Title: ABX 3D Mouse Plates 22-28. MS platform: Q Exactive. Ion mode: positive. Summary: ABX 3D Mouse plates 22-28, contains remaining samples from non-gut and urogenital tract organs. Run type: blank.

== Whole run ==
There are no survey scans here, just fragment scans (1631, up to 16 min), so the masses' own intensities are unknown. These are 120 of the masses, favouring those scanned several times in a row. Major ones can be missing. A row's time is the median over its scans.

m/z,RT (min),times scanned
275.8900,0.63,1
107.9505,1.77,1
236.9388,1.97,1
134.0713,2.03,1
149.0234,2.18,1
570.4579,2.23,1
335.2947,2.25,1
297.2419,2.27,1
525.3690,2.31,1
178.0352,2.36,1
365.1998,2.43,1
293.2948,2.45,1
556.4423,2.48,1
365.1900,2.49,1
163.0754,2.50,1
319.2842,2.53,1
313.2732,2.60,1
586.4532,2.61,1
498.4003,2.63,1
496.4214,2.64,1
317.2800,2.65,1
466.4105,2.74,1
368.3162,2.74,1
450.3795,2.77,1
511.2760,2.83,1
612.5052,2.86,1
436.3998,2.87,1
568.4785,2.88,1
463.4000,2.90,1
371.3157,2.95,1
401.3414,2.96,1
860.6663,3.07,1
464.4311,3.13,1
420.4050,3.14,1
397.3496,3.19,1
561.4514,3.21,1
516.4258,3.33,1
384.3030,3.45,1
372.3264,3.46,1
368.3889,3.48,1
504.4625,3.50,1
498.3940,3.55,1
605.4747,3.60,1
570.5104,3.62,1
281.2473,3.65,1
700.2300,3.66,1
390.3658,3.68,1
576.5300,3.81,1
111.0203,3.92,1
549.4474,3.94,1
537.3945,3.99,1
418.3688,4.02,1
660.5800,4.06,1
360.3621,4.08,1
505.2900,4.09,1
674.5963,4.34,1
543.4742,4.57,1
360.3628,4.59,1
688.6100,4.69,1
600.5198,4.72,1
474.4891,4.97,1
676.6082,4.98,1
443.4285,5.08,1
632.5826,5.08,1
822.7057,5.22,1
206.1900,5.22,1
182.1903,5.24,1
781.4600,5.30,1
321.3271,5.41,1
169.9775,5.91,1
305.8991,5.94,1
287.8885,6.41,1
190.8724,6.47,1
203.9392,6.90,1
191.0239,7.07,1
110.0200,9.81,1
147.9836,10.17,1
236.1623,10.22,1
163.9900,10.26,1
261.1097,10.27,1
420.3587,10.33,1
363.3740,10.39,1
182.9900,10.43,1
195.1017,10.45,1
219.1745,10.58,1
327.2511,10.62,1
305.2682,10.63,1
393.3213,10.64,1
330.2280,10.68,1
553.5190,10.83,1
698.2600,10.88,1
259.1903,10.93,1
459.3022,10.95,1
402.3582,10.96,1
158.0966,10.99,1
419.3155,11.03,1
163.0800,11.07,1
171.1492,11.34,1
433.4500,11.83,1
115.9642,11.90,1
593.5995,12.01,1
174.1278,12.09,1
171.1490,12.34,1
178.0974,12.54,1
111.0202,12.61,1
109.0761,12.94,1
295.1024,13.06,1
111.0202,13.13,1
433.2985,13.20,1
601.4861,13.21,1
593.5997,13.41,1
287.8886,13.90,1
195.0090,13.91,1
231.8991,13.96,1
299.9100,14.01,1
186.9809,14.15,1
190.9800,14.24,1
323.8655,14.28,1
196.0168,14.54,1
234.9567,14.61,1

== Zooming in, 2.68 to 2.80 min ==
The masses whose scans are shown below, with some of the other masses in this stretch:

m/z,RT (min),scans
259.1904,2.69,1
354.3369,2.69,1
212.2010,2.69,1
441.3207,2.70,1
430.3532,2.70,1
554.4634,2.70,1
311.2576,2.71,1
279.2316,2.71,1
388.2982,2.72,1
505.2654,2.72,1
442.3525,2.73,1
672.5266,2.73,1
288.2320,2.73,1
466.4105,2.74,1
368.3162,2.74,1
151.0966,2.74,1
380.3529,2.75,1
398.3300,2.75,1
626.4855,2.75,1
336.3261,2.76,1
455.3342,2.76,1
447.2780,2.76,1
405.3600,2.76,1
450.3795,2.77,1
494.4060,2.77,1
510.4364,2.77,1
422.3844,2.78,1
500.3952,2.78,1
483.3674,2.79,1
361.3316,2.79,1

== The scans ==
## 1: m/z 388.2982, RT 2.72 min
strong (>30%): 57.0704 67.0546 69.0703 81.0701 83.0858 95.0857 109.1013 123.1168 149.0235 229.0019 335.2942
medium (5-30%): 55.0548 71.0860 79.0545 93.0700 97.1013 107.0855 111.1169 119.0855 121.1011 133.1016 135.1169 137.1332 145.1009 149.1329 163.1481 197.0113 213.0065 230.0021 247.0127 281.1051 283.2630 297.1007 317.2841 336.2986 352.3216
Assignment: Ion formula probably C22H43ClNO2+. Confidence 0.56.
Peak formulas, by exact mass: 352.3216 C22H42NO2+ loss of HCl; 283.2630 C18H35O2+ loss of C4H8ClN; 163.1481 C12H19+; 149.1329 C11H17+; 145.1009 C11H13+; 137.1332 C10H17+; 135.1169 C10H15+; 133.1016 C10H13+; 123.1168 C9H15+; 121.1011 C9H13+; 119.0855 C9H11+; 111.1169 C8H15+; 109.1013 C8H13+; 107.0855 C8H11+; 97.1013 C7H13+; 95.0857 C7H11+; 93.0700 C7H9+; 83.0858 C6H11+; 81.0701 C6H9+; 79.0545 C6H7+; 71.0860 C5H11+; 69.0703 C5H9+; 67.0546 C5H7+; 57.0704 C4H9+; 55.0548 C4H7+

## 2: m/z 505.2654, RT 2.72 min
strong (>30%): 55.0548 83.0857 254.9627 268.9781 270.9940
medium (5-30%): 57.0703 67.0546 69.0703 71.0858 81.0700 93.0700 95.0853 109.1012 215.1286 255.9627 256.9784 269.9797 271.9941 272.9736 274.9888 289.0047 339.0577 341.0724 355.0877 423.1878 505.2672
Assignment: Small ions: 109.1012 C8H13+, 95.0853 C7H11+, 93.0700 C7H9+, 83.0857 C6H11+, 81.0700 C6H9+, 71.0858 C5H11+, 69.0703 C5H9+, 67.0546 C5H7+, 57.0703 C4H9+, 55.0548 C4H7+.

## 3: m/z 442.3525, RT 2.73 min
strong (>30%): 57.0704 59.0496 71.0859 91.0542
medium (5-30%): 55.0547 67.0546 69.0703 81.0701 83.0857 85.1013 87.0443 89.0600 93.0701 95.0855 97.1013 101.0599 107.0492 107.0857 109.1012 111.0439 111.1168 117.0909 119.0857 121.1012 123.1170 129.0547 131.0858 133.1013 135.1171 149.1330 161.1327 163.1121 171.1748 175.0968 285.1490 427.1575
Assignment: Ion formula C25H48NO5+; adduct and structure open. Confidence 0.97.
Peak formulas, by exact mass: 175.0968 C8H15O4+; 171.1748 C11H23O+; 163.1121 C11H15O+; 161.1327 C12H17+; 149.1330 C11H17+; 135.1171 C10H15+; 133.1013 C10H13+; 131.0858 C10H11+; 129.0547 C6H9O3+; 123.1170 C9H15+; 121.1012 C9H13+; 119.0857 C9H11+; 117.0909 C6H13O2+; 111.1168 C8H15+; 111.0439 C6H7O2+; 109.1012 C8H13+; 107.0857 C8H11+; 107.0492 C7H7O+; 101.0599 C5H9O2+; 97.1013 C7H13+; 95.0855 C7H11+; 93.0701 C7H9+; 91.0542 C7H7+; 87.0443 C4H7O2+; 85.1013 C6H13+; 83.0857 C6H11+; 81.0701 C6H9+; 71.0859 C5H11+; 69.0703 C5H9+; 67.0546 C5H7+; 59.0496 C3H7O+; 57.0704 C4H9+; 55.0547 C4H7+

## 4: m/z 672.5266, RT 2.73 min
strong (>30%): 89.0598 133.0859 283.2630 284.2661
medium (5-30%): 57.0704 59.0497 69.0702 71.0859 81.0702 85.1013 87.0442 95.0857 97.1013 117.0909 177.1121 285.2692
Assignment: Tentatively CCCCCCCCCCCCCCOCCOCCOCCOCCOCCOCCOCCOCCOCCOCCO or a related isomer (C34H70O11, [M+NH4]+). Confidence 0.50.
Peak formulas, by exact mass: 283.2630 C18H35O2+; 177.1121 C8H17O4+; 133.0859 C6H13O3+; 117.0909 C6H13O2+; 97.1013 C7H13+; 95.0857 C7H11+; 89.0598 C4H9O2+; 87.0442 C4H7O2+; 85.1013 C6H13+; 81.0702 C6H9+; 71.0859 C5H11+; 69.0702 C5H9+; 59.0497 C3H7O+; 57.0704 C4H9+
Possible structures for C34H70O11 [M+NH4]+ (probability): CCCCCCCCCCCCCCOCCOCCOCCOCCOCCOCCOCCOCCOCCOCCO: 0.40; not listed: 0.60

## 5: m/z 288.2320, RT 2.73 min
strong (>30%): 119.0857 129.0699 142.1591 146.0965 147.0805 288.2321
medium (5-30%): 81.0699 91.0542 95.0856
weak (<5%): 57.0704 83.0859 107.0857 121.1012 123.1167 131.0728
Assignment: C19H30NO+; most likely C19H29NO as [M+H]+. No structure assigned. Confidence 0.84.
Peak formulas, by exact mass: 288.2321 C19H30NO+ (precursor); 147.0805 C10H11O+ loss of C9H19N; 146.0965 C10H12N+ loss of C9H18O; 142.1591 C9H20N+ loss of C10H10O; 129.0699 C10H9+ loss of C9H21NO; 123.1167 C9H15+ loss of C10H15NO; 121.1012 C9H13+ loss of C10H17NO; 119.0857 C9H11+ loss of C10H19NO; 107.0857 C8H11+ loss of C11H19NO; 95.0856 C7H11+ loss of C12H19NO; 91.0542 C7H7+ loss of C12H23NO; 83.0859 C6H11+; 81.0699 C6H9+; 57.0704 C4H9+

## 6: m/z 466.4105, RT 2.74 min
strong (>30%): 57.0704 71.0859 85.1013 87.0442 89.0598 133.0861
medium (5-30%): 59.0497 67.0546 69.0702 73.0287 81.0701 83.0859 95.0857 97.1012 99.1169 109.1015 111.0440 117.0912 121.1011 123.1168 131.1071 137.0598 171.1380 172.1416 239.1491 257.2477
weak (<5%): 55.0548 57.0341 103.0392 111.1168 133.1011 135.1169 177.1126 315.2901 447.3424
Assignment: Tentatively CCCCCCCCCCCCCCCOCCOCCOCCOCCOCCO or a related isomer (C25H52O6, [M+NH4]+). Confidence 0.50.
Peak formulas, by exact mass: 239.1491 C10H23O6+; 171.1380 C10H19O2+; 137.0598 C8H9O2+; 135.1169 C10H15+; 133.1011 C10H13+; 131.1071 C7H15O2+; 123.1168 C9H15+; 121.1011 C9H13+; 117.0912 C6H13O2+; 111.1168 C8H15+; 111.0440 C6H7O2+; 109.1015 C8H13+; 103.0392 C4H7O3+; 99.1169 C7H15+; 97.1012 C7H13+; 95.0857 C7H11+; 87.0442 C4H7O2+; 85.1013 C6H13+; 83.0859 C6H11+; 81.0701 C6H9+; 73.0287 C3H5O2+; 71.0859 C5H11+; 69.0702 C5H9+; 67.0546 C5H7+; 59.0497 C3H7O+; 57.0704 C4H9+; 57.0341 C3H5O+; 55.0548 C4H7+
Possible structures for C25H52O6 [M+NH4]+ (probability): CCCCCCCCCCCCCCCOCCOCCOCCOCCOCCO: 0.29; CC(C)CCCC(C)CCCC(C)CCOCCOCCOCCOCCOCCO: 0.03; not listed: 0.68

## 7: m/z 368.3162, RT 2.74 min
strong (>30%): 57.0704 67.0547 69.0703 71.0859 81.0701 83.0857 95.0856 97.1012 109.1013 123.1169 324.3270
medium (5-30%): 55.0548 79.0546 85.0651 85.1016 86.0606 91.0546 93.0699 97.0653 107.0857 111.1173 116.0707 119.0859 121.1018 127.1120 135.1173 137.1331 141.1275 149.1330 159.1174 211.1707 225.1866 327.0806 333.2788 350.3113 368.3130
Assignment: Ion formula C22H42NO3+; adduct and structure open. Confidence 1.00.
Peak formulas, by exact mass: 368.3130 C22H42NO3+ (precursor); 333.2788 C22H37O2+ loss of H2O + NH3; 324.3270 C21H42NO+ loss of CO2; 159.1174 C12H15+; 149.1330 C11H17+; 141.1275 C9H17O+; 137.1331 C10H17+; 135.1173 C10H15+; 127.1120 C8H15O+; 123.1169 C9H15+; 121.1018 C9H13+; 119.0859 C9H11+; 111.1173 C8H15+; 109.1013 C8H13+; 107.0857 C8H11+; 97.1012 C7H13+; 97.0653 C6H9O+; 95.0856 C7H11+; 93.0699 C7H9+; 91.0546 C7H7+; 85.1016 C6H13+; 85.0651 C5H9O+; 83.0857 C6H11+; 81.0701 C6H9+; 79.0546 C6H7+; 71.0859 C5H11+; 69.0703 C5H9+; 67.0547 C5H7+; 57.0704 C4H9+; 55.0548 C4H7+

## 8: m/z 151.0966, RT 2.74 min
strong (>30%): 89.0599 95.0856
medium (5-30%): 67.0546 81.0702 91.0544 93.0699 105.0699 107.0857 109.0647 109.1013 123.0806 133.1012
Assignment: Likely Triethylene glycol, OCCOCCOCCO (C6H14O4, [M+H]+). Confidence 0.79.
Peak formulas, by exact mass: 89.0599 C4H9O2+ loss of C2H6O2; 67.0546 C5H7+
Possible structures for C6H14O4 [M+H]+ (probability): Triethylene glycol, OCCOCCOCCO: 0.79; not listed: 0.21

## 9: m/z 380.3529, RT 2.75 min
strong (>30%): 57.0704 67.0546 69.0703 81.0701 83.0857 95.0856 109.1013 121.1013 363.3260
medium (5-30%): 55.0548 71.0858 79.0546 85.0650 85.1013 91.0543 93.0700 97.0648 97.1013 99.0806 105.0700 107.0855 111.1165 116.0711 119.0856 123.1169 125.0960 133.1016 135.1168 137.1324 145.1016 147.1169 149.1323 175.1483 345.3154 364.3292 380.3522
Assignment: Ion formula C24H46NO2+; adduct and structure open. Confidence 0.97.
Peak formulas, by exact mass: 380.3522 C24H46NO2+ (precursor); 363.3260 C24H43O2+ loss of NH3; 345.3154 C24H41O+ loss of H2O + NH3; 175.1483 C13H19+; 149.1323 C11H17+; 147.1169 C11H15+; 145.1016 C11H13+; 137.1324 C10H17+; 135.1168 C10H15+; 133.1016 C10H13+; 125.0960 C8H13O+; 123.1169 C9H15+; 121.1013 C9H13+; 119.0856 C9H11+; 111.1165 C8H15+; 109.1013 C8H13+; 107.0855 C8H11+; 105.0700 C8H9+; 99.0806 C6H11O+; 97.1013 C7H13+; 97.0648 C6H9O+; 95.0856 C7H11+; 93.0700 C7H9+; 91.0543 C7H7+; 85.1013 C6H13+; 85.0650 C5H9O+; 83.0857 C6H11+; 81.0701 C6H9+; 79.0546 C6H7+; 71.0858 C5H11+; 69.0703 C5H9+; 67.0546 C5H7+; 57.0704 C4H9+; 55.0548 C4H7+

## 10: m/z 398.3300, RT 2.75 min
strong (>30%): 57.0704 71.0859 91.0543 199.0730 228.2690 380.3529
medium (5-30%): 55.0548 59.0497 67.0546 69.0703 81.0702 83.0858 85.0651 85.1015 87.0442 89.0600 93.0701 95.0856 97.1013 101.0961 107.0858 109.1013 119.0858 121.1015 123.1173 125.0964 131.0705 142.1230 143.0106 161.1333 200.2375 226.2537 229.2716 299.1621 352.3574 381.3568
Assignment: Small ions: 161.1333 C12H17+, 142.1230 C8H16NO+, 131.0705 C6H11O3+, 125.0964 C8H13O+, 123.1173 C9H15+, 121.1015 C9H13+, 119.0858 C9H11+, 109.1013 C8H13+, 107.0858 C8H11+, 101.0961 C6H13O+, 97.1013 C7H13+, 95.0856 C7H11+, 93.0701 C7H9+, 91.0543 C7H7+, 89.0600 C4H9O2+, 87.0442 C4H7O2+, 85.1015 C6H13+, 85.0651 C5H9O+, 83.0858 C6H11+, 81.0702 C6H9+, 71.0859 C5H11+, 69.0703 C5H9+, 67.0546 C5H7+, 59.0497 C3H7O+, 57.0704 C4H9+, 55.0548 C4H7+. Often a marker: 91.0543 (benzyl or tropylium); isomers are possible.

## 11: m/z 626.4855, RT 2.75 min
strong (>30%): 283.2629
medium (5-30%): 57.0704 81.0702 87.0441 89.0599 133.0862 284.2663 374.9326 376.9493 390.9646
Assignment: [M+NH4]+ of C32H64O10; probably CCCCCCCCCCCCCCCC(=O)OCCOCCOCCOCCOCCOCCOCCOCCO or a near isomer. Confidence 0.74. Likely class: Fatty Acyls.
Peak formulas, by exact mass: 283.2629 C18H35O2+; 133.0862 C6H13O3+; 89.0599 C4H9O2+; 87.0441 C4H7O2+; 81.0702 C6H9+; 57.0704 C4H9+

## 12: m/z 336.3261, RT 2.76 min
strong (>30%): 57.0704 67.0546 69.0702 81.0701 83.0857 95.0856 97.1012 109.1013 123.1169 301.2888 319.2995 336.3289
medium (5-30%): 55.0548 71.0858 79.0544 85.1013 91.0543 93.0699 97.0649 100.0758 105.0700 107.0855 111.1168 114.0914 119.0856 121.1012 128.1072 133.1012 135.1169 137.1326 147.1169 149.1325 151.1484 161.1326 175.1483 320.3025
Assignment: C22H42NO+; most likely C22H41NO as [M+H]+. No structure assigned. Confidence 0.93.
Peak formulas, by exact mass: 336.3289 C22H42NO+ (precursor); 319.2995 C22H39O+ loss of NH3; 301.2888 C22H37+ loss of H2O + NH3; 175.1483 C13H19+; 161.1326 C12H17+; 151.1484 C11H19+ loss of C11H23NO; 149.1325 C11H17+ loss of C11H25NO; 147.1169 C11H15+; 137.1326 C10H17+ loss of C12H25NO; 135.1169 C10H15+; 133.1012 C10H13+; 128.1072 C7H14NO+; 123.1169 C9H15+; 121.1012 C9H13+; 119.0856 C9H11+; 114.0914 C6H12NO+; 111.1168 C8H15+; 109.1013 C8H13+; 107.0855 C8H11+; 105.0700 C8H9+; 100.0758 C5H10NO+; 97.1012 C7H13+; 97.0649 C6H9O+; 95.0856 C7H11+; 93.0699 C7H9+; 91.0543 C7H7+; 85.1013 C6H13+; 83.0857 C6H11+; 81.0701 C6H9+; 79.0544 C6H7+; 71.0858 C5H11+; 69.0702 C5H9+; 67.0546 C5H7+; 57.0704 C4H9+; 55.0548 C4H7+

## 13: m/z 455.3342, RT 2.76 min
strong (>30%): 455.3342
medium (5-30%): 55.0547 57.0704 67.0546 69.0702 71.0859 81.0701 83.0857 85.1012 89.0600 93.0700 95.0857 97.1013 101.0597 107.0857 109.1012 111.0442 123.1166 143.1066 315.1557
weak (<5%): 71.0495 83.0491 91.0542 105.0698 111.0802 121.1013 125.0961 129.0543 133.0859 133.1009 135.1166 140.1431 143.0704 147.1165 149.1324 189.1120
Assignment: Small ions: 149.1324 C11H17+, 147.1165 C11H15+, 143.0704 C7H11O3+, 140.1431 C9H18N+, 135.1166 C10H15+, 133.1009 C10H13+, 133.0859 C6H13O3+, 125.0961 C8H13O+, 123.1166 C9H15+, 121.1013 C9H13+, 111.0442 C6H7O2+, 109.1012 C8H13+, 107.0857 C8H11+, 105.0698 C8H9+, 101.0597 C5H9O2+, 97.1013 C7H13+, 95.0857 C7H11+, 93.0700 C7H9+, 91.0542 C7H7+, 89.0600 C4H9O2+, 85.1012 C6H13+, 83.0857 C6H11+, 83.0491 C5H7O+, 81.0701 C6H9+, 71.0859 C5H11+, 71.0495 C4H7O+, 69.0702 C5H9+, 67.0546 C5H7+, 57.0704 C4H9+, 55.0547 C4H7+. Often a marker: 91.0542 (benzyl or tropylium), 89.0600 (polyethylene glycol unit); isomers are possible.

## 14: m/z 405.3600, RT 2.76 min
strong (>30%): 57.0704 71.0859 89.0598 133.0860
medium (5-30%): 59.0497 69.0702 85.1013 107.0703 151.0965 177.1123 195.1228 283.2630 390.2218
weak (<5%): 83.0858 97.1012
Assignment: C23H49O5+; most likely C23H48O5 as [M+H]+. No structure assigned. Confidence 0.98. Likely class: Organooxygen compounds.
Peak formulas, by exact mass: 195.1228 C8H19O5+; 151.0965 C6H15O4+; 107.0703 C4H11O3+; 97.1012 C7H13+; 85.1013 C6H13+; 83.0858 C6H11+; 71.0859 C5H11+; 69.0702 C5H9+; 59.0497 C3H7O+; 57.0704 C4H9+

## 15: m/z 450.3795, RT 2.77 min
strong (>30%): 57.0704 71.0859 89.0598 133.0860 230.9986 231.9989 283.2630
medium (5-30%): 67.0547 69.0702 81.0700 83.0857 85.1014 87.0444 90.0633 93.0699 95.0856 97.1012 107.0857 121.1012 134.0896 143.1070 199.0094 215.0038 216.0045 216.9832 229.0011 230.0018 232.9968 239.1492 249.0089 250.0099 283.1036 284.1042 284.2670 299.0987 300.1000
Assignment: Small ions: 143.1070 C8H15O2+, 133.0860 C6H13O3+, 121.1012 C9H13+, 107.0857 C8H11+, 97.1012 C7H13+, 95.0856 C7H11+, 93.0699 C7H9+, 89.0598 C4H9O2+, 87.0444 C4H7O2+, 85.1014 C6H13+, 83.0857 C6H11+, 81.0700 C6H9+, 71.0859 C5H11+, 69.0702 C5H9+, 67.0547 C5H7+, 57.0704 C4H9+. Often a marker: 133.0860 (polyethylene glycol unit), 89.0598 (polyethylene glycol unit); isomers are possible.

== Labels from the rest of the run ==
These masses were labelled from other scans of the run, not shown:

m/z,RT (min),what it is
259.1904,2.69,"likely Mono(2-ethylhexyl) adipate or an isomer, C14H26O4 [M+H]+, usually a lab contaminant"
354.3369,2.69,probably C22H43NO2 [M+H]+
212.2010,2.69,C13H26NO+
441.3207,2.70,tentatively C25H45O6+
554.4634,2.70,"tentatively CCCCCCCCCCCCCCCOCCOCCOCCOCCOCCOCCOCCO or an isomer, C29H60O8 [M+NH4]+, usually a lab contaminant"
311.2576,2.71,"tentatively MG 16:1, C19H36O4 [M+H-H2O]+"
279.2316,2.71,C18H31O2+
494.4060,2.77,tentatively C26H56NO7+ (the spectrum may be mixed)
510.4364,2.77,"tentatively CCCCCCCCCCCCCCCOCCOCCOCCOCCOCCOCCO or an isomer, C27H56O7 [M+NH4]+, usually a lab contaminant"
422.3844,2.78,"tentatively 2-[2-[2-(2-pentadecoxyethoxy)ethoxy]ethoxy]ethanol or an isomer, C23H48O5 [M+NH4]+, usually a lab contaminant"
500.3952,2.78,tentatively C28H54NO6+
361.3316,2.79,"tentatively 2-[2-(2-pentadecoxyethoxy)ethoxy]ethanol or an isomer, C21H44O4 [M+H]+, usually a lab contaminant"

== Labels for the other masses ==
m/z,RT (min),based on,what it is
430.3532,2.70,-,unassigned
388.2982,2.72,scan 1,tentatively C22H43ClNO2+
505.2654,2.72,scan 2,unassigned
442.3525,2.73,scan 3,C25H48NO5+
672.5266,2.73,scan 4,"tentatively CCCCCCCCCCCCCCOCCOCCOCCOCCOCCOCCOCCOCCOCCOCCO or an isomer, C34H70O11 [M+NH4]+, usually a lab contaminant"
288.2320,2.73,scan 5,probably C19H29NO [M+H]+
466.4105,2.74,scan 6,"tentatively CCCCCCCCCCCCCCCOCCOCCOCCOCCOCCO or an isomer, C25H52O6 [M+NH4]+, usually a lab contaminant"
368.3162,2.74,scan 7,C22H42NO3+
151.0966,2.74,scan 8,"likely Triethylene glycol, C6H14O4 [M+H]+, usually a lab contaminant"
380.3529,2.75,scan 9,C24H46NO2+
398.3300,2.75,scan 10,unassigned
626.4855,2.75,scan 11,"likely CCCCCCCCCCCCCCCC(=O)OCCOCCOCCOCCOCCOCCOCCOCCO or an isomer, C32H64O10 [M+NH4]+, usually a lab contaminant"
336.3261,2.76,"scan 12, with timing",probably [M+H-H2O]+ of the molecule that gives 354.3369 (C22H43NO2)
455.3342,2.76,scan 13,unassigned
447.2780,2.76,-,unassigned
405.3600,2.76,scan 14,probably C23H48O5 [M+H]+
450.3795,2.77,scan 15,unassigned
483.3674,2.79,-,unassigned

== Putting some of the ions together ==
- At 2.69 min, 2 masses probably come from one molecule, C22H43NO2: 354.3369 [M+H]+ and 336.3261 [M+H-H2O]+.